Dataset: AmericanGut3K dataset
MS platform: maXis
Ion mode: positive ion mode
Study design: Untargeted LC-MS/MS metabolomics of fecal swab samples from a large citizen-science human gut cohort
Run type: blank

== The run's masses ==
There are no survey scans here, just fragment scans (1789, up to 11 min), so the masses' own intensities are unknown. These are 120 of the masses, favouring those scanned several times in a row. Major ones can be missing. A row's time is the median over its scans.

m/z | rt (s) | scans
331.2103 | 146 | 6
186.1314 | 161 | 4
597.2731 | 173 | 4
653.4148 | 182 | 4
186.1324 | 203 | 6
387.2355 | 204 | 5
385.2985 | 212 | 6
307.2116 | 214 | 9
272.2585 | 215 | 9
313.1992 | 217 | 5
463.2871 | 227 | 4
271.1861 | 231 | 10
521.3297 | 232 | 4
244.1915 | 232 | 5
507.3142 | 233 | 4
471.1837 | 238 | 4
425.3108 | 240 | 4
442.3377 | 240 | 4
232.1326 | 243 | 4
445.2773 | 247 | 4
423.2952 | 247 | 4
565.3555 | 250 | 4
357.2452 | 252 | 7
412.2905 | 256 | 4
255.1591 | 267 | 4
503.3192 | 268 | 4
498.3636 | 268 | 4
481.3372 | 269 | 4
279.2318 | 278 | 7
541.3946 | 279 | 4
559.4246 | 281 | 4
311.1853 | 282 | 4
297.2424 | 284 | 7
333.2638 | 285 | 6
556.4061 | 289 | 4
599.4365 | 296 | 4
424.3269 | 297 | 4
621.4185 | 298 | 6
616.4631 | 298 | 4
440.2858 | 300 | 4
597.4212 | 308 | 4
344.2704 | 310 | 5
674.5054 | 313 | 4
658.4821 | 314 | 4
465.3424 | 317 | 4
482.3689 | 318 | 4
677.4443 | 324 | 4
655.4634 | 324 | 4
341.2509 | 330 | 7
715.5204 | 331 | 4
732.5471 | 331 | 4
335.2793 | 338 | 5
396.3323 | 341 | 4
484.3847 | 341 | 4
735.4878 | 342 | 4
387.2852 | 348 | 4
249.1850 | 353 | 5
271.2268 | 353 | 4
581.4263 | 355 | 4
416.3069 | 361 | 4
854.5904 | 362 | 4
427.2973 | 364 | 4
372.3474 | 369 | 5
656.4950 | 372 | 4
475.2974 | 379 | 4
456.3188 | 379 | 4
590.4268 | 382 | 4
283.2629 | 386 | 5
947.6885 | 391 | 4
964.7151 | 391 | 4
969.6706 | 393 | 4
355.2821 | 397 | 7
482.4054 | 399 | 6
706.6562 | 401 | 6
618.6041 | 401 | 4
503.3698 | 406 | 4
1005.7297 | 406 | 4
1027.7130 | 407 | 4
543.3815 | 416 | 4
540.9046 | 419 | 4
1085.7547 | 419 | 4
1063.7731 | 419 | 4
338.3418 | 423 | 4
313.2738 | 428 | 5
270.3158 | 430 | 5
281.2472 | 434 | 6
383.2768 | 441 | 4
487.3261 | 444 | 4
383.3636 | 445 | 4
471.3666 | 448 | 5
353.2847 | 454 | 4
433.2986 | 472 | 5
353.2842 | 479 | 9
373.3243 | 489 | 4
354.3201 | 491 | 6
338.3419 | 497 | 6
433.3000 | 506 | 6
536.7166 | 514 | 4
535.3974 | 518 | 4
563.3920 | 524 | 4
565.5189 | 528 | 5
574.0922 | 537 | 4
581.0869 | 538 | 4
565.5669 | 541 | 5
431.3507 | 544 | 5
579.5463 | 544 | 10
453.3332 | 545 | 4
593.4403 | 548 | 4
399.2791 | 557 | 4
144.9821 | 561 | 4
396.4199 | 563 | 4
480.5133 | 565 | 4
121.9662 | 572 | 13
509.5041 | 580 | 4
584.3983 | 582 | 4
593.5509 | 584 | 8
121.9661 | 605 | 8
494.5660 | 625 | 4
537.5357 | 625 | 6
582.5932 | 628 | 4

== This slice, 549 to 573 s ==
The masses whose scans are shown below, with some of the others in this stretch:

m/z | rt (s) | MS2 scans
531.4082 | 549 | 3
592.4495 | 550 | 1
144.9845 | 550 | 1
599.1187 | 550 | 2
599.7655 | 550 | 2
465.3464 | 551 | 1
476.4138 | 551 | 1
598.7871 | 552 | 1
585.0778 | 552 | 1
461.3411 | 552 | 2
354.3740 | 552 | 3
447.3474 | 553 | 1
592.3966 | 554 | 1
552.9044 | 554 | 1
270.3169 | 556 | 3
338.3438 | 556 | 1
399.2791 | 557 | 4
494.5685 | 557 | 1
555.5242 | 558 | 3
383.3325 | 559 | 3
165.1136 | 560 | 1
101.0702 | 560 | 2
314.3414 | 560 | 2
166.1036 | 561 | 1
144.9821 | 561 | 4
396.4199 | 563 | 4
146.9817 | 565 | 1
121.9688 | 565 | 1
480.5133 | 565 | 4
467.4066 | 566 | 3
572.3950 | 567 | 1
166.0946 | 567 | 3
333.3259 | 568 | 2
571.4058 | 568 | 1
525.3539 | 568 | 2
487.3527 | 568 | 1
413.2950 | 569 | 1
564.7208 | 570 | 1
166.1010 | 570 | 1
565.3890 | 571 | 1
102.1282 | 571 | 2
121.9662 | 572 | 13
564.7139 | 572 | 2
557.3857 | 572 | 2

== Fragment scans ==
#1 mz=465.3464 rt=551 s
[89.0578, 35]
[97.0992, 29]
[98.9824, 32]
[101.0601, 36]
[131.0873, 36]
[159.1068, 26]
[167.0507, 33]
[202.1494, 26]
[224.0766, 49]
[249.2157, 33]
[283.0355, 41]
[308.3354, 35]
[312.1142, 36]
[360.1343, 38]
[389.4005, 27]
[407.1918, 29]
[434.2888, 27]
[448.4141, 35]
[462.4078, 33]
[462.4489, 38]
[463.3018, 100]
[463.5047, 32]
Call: By mass alone: 101.0601 C5H9O2+.

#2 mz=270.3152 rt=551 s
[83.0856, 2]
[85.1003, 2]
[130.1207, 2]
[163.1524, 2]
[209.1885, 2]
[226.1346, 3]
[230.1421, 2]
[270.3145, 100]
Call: Tentative composition C18H40N+.

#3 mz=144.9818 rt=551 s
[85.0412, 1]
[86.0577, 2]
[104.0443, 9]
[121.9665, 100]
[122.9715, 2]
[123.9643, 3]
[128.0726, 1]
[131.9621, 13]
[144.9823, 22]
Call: Reads as inorganic or metal-containing ion.

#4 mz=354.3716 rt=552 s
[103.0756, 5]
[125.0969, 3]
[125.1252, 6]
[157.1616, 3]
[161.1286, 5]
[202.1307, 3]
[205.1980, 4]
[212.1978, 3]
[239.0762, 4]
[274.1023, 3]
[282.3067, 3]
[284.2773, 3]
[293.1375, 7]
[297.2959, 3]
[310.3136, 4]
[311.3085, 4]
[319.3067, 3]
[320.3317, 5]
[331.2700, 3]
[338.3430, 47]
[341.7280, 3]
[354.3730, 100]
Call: Tentative composition C23H48NO+. This scan alone may not settle the call.
Peaks:
354.3730 C23H48NO+ (precursor)
338.3430 C22H44NO+ loss of CH4
320.3317 C22H42N+
125.0969 C8H13O+

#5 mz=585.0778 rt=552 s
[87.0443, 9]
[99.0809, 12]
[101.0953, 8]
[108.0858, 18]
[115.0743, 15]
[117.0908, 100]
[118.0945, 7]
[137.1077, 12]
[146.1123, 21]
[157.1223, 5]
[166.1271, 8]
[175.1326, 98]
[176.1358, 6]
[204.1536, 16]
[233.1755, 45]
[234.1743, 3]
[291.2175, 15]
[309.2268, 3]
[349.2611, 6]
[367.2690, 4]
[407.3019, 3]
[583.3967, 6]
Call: By mass alone: 157.1223 C9H17O2+, 137.1077 C8H13N2+, 99.0809 C6H11O+, 87.0443 C4H7O2+.

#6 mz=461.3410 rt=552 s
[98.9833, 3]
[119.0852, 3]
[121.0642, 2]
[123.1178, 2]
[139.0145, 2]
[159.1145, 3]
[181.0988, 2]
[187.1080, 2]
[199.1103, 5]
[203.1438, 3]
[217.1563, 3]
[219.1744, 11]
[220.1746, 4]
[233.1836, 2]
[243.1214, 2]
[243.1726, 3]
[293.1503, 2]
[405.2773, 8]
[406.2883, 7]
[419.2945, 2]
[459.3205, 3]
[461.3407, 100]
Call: Precursor loses C3H6 to 419.2945, C4H8 to 405.2773. By mass alone: 119.0852 C9H11+.

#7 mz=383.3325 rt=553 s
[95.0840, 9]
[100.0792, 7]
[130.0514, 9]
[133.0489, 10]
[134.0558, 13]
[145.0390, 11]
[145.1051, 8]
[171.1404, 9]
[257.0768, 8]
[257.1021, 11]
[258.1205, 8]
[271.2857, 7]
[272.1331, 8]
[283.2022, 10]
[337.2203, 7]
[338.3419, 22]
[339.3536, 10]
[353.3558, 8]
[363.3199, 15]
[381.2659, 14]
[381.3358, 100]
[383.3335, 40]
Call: Tentative composition C27H43O+. This scan alone may not settle the call. Much of the strong signal is not assigned to this ion.

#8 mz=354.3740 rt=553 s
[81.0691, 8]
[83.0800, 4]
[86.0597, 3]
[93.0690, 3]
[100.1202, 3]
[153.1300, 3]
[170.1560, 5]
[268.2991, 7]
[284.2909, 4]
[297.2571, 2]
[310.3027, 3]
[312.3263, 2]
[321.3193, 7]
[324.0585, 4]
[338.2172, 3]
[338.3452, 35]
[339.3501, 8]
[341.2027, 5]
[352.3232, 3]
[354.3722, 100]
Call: Tentative composition C23H48NO+.

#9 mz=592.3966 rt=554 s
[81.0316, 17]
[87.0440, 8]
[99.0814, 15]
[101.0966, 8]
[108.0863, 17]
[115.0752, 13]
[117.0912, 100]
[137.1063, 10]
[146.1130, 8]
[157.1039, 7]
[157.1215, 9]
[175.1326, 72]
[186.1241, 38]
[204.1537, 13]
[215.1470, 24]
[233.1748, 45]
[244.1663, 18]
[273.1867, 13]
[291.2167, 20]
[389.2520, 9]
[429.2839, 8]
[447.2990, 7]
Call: By mass alone: 137.1063 C8H13N2+, 117.0912 C6H13O2+, 101.0966 C6H13O+, 87.0440 C4H7O2+.

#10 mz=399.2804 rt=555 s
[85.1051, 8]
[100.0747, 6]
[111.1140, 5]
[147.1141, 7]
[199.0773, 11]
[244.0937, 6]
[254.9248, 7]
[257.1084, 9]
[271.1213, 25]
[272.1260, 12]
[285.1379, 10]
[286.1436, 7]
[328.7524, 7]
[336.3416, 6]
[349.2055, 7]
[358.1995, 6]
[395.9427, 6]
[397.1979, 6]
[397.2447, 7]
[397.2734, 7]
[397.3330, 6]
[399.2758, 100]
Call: Tentative composition C28H35N2+. This scan alone may not settle the call.

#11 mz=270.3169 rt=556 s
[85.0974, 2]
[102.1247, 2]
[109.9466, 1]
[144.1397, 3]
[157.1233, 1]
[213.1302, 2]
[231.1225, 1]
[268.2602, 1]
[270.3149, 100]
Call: Tentative composition C18H40N+. This scan alone may not settle the call.

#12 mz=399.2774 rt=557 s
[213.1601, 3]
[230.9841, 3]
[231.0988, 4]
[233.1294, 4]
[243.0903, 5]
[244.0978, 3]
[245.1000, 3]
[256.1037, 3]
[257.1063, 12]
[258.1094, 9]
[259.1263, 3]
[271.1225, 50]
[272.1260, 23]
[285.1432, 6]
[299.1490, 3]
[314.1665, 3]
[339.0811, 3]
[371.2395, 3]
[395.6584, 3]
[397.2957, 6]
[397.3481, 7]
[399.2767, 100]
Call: Ion C28H35N2+, likely [M+H]+ of C28H34N2; structure open. This scan alone may not settle the call.
Peaks:
399.2767 C28H35N2+ (precursor)
271.1225 C19H15N2+
257.1063 C18H13N2+
243.0903 C17H11N2+
Structure candidates for C28H34N2 [M+H]+, most likely first:
Cc1c(C(C)(C)C)c(C=Cc2c(C(C)(C)C)c(C)c3ccccn23)n2ccccc12, p=15%
N,N-dipentyl-1-phenyl-9H-carbazol-2-amine, CCCCCN(CCCCC)c1ccc2c([nH]c3ccccc32)c1-c1ccccc1, p=8%
2-(9H-carbazol-1-yl)-N,N-dipentylaniline, CCCCCN(CCCCC)c1ccccc1-c1cccc2c1[nH]c1ccccc12, p=6%
none of these, p=71%

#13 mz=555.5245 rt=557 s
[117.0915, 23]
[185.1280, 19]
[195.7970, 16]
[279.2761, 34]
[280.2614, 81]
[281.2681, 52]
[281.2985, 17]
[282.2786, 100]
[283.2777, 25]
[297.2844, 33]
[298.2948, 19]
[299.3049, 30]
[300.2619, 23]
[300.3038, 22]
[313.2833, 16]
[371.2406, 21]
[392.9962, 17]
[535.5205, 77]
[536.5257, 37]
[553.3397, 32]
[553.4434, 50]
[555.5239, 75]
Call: By mass alone: 117.0915 C6H13O2+.

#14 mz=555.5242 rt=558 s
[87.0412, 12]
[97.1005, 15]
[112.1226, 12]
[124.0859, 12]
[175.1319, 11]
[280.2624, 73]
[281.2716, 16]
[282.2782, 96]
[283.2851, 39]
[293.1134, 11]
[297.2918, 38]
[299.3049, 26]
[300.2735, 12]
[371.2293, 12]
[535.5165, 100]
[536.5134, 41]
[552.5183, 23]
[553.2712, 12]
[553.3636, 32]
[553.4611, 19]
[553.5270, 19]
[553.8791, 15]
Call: Precursor loses HF to 535.5165. By mass alone: 124.0859 C6H10N3+, 97.1005 C7H13+.

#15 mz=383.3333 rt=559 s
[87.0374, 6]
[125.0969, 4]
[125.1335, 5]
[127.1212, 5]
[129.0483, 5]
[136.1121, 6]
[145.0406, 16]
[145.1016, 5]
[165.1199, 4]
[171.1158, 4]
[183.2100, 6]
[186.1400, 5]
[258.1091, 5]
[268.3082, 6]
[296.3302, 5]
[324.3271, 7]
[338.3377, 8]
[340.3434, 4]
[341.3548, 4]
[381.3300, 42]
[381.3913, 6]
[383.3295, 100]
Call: By mass alone: 171.1158 C13H15+, 145.1016 C11H13+, 136.1121 C9H14N+.

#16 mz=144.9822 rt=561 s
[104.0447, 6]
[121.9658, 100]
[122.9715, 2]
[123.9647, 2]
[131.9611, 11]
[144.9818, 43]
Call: Reads as inorganic or metal-containing ion.

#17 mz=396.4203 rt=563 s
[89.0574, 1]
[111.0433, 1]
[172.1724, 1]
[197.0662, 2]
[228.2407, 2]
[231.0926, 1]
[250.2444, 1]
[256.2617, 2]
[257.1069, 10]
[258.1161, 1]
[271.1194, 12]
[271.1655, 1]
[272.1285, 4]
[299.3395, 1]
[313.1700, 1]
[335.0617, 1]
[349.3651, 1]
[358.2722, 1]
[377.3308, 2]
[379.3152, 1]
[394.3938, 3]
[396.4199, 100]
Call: Tentative composition C26H54NO+. This scan alone may not settle the call.

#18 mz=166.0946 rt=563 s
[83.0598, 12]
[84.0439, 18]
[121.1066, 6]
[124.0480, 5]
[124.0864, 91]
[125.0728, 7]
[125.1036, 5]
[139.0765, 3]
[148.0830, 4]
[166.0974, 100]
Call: Ion C8H12N3O+, likely [M+H]+ of C8H11N3O; structure open.
Peaks:
166.0974 C8H12N3O+ (precursor)
124.0864 C6H10N3+ loss of C2H2O
84.0439 C4H6NO+ loss of C4H6N2
83.0598 C4H7N2+ loss of C4H5NO
Structure candidates for C8H11N3O [M+H]+, most likely first:
CC(=O)Nc1ccc(C)c(N)n1 (in silico), p=8%
CC(=O)Nc1cc(C)cc(N)n1 (in silico), p=4%
CC(=O)Nc1nc(N)ccc1C (in silico), p=3%
none of these, p=85%

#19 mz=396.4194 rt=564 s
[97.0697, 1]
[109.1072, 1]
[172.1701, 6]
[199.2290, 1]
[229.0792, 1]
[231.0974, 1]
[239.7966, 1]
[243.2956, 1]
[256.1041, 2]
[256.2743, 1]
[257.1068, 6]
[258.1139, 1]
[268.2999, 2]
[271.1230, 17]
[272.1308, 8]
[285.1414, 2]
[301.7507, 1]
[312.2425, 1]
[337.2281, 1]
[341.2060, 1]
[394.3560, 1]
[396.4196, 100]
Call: Tentative composition C26H54NO+. This scan alone may not settle the call.

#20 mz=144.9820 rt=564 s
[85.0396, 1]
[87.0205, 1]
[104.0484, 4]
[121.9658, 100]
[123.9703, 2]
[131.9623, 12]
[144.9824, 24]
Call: Reads as inorganic or metal-containing ion.

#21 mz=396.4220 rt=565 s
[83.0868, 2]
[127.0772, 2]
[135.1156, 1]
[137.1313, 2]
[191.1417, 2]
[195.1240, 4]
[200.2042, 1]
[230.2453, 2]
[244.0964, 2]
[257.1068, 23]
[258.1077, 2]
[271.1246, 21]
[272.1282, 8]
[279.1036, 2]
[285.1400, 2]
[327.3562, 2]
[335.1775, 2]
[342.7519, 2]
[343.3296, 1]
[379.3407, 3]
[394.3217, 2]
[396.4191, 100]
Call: Tentative composition C26H54NO+. This scan alone may not settle the call.

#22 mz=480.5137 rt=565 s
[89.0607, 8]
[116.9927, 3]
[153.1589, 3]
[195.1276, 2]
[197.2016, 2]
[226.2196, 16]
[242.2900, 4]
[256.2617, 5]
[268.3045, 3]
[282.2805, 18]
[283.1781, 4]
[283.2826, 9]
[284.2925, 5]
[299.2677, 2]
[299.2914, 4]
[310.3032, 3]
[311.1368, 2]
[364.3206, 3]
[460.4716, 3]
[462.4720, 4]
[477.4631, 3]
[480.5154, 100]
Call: Tentative composition C32H66NO+.

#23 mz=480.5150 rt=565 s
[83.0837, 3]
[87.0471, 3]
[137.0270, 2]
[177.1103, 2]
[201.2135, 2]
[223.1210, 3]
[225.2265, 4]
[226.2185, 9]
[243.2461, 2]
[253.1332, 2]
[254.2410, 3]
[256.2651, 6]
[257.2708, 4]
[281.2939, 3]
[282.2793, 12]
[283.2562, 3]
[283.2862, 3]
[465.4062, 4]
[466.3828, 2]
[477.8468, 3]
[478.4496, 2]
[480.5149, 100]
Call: Tentative composition C32H66NO+. This scan alone may not settle the call.

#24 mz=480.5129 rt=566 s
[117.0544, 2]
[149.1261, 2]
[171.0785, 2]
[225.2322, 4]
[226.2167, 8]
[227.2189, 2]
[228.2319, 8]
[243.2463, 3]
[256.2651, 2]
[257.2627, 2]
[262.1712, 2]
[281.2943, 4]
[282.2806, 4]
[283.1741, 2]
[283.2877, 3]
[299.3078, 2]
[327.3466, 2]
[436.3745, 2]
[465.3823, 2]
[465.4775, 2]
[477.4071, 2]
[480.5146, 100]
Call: Tentative composition C32H66NO+. This scan alone may not settle the call.

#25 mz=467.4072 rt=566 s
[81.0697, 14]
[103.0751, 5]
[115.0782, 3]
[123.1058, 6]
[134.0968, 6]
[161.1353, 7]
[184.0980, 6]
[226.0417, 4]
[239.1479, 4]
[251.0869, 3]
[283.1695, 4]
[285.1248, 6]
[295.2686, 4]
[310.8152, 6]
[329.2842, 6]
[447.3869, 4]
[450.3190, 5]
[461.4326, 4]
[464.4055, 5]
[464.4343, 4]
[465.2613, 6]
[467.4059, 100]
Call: By mass alone: 134.0968 C9H12N+, 81.0697 C6H9+.

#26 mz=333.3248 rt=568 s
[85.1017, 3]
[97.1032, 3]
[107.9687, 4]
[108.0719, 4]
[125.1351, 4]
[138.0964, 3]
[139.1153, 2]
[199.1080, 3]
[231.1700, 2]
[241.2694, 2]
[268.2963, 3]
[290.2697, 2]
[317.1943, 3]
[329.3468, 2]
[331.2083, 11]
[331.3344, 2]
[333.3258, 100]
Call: Tentative composition C22H41N2+. This scan alone may not settle the call.

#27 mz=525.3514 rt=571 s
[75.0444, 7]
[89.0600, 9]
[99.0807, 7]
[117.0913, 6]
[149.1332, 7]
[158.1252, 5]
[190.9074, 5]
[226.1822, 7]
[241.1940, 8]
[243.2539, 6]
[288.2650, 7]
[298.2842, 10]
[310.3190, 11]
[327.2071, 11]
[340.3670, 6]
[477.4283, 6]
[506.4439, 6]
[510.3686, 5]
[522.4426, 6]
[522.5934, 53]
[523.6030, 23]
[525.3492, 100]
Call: By mass alone: 149.1332 C11H17+, 117.0913 C6H13O2+, 99.0807 C6H11O+, 89.0600 C4H9O2+, 75.0444 C3H7O2+. Often a marker: 89.0600 (polyethylene glycol unit); isomers are possible.

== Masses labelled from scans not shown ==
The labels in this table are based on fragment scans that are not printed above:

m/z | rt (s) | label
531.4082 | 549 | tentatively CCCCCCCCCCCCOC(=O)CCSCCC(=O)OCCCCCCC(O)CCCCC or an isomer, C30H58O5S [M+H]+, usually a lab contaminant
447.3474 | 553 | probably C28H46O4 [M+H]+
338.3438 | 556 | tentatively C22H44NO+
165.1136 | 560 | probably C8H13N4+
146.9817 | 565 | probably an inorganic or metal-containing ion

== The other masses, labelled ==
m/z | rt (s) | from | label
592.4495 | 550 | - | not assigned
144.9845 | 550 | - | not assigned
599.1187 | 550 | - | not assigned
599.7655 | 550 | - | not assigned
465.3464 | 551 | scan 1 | not assigned
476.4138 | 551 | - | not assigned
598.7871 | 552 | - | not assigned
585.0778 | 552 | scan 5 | not assigned
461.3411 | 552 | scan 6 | not assigned
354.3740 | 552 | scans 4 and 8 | tentatively C23H48NO+
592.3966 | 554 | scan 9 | not assigned
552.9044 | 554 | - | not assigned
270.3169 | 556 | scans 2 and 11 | tentatively C18H40N+
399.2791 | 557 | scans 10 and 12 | probably C28H34N2 [M+H]+
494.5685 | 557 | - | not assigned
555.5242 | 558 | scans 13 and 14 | not assigned
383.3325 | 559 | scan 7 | tentatively C27H43O+ (the spectrum may be mixed)
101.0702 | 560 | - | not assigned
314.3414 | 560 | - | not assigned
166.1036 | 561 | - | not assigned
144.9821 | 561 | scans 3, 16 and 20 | probably an inorganic or metal-containing ion
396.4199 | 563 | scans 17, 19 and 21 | tentatively C26H54NO+
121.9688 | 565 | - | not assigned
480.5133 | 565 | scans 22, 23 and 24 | tentatively C32H66NO+
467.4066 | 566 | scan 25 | not assigned
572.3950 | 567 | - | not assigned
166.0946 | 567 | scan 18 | probably C8H11N3O [M+H]+
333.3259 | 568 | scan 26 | tentatively C22H41N2+
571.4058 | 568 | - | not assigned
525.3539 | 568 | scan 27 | not assigned
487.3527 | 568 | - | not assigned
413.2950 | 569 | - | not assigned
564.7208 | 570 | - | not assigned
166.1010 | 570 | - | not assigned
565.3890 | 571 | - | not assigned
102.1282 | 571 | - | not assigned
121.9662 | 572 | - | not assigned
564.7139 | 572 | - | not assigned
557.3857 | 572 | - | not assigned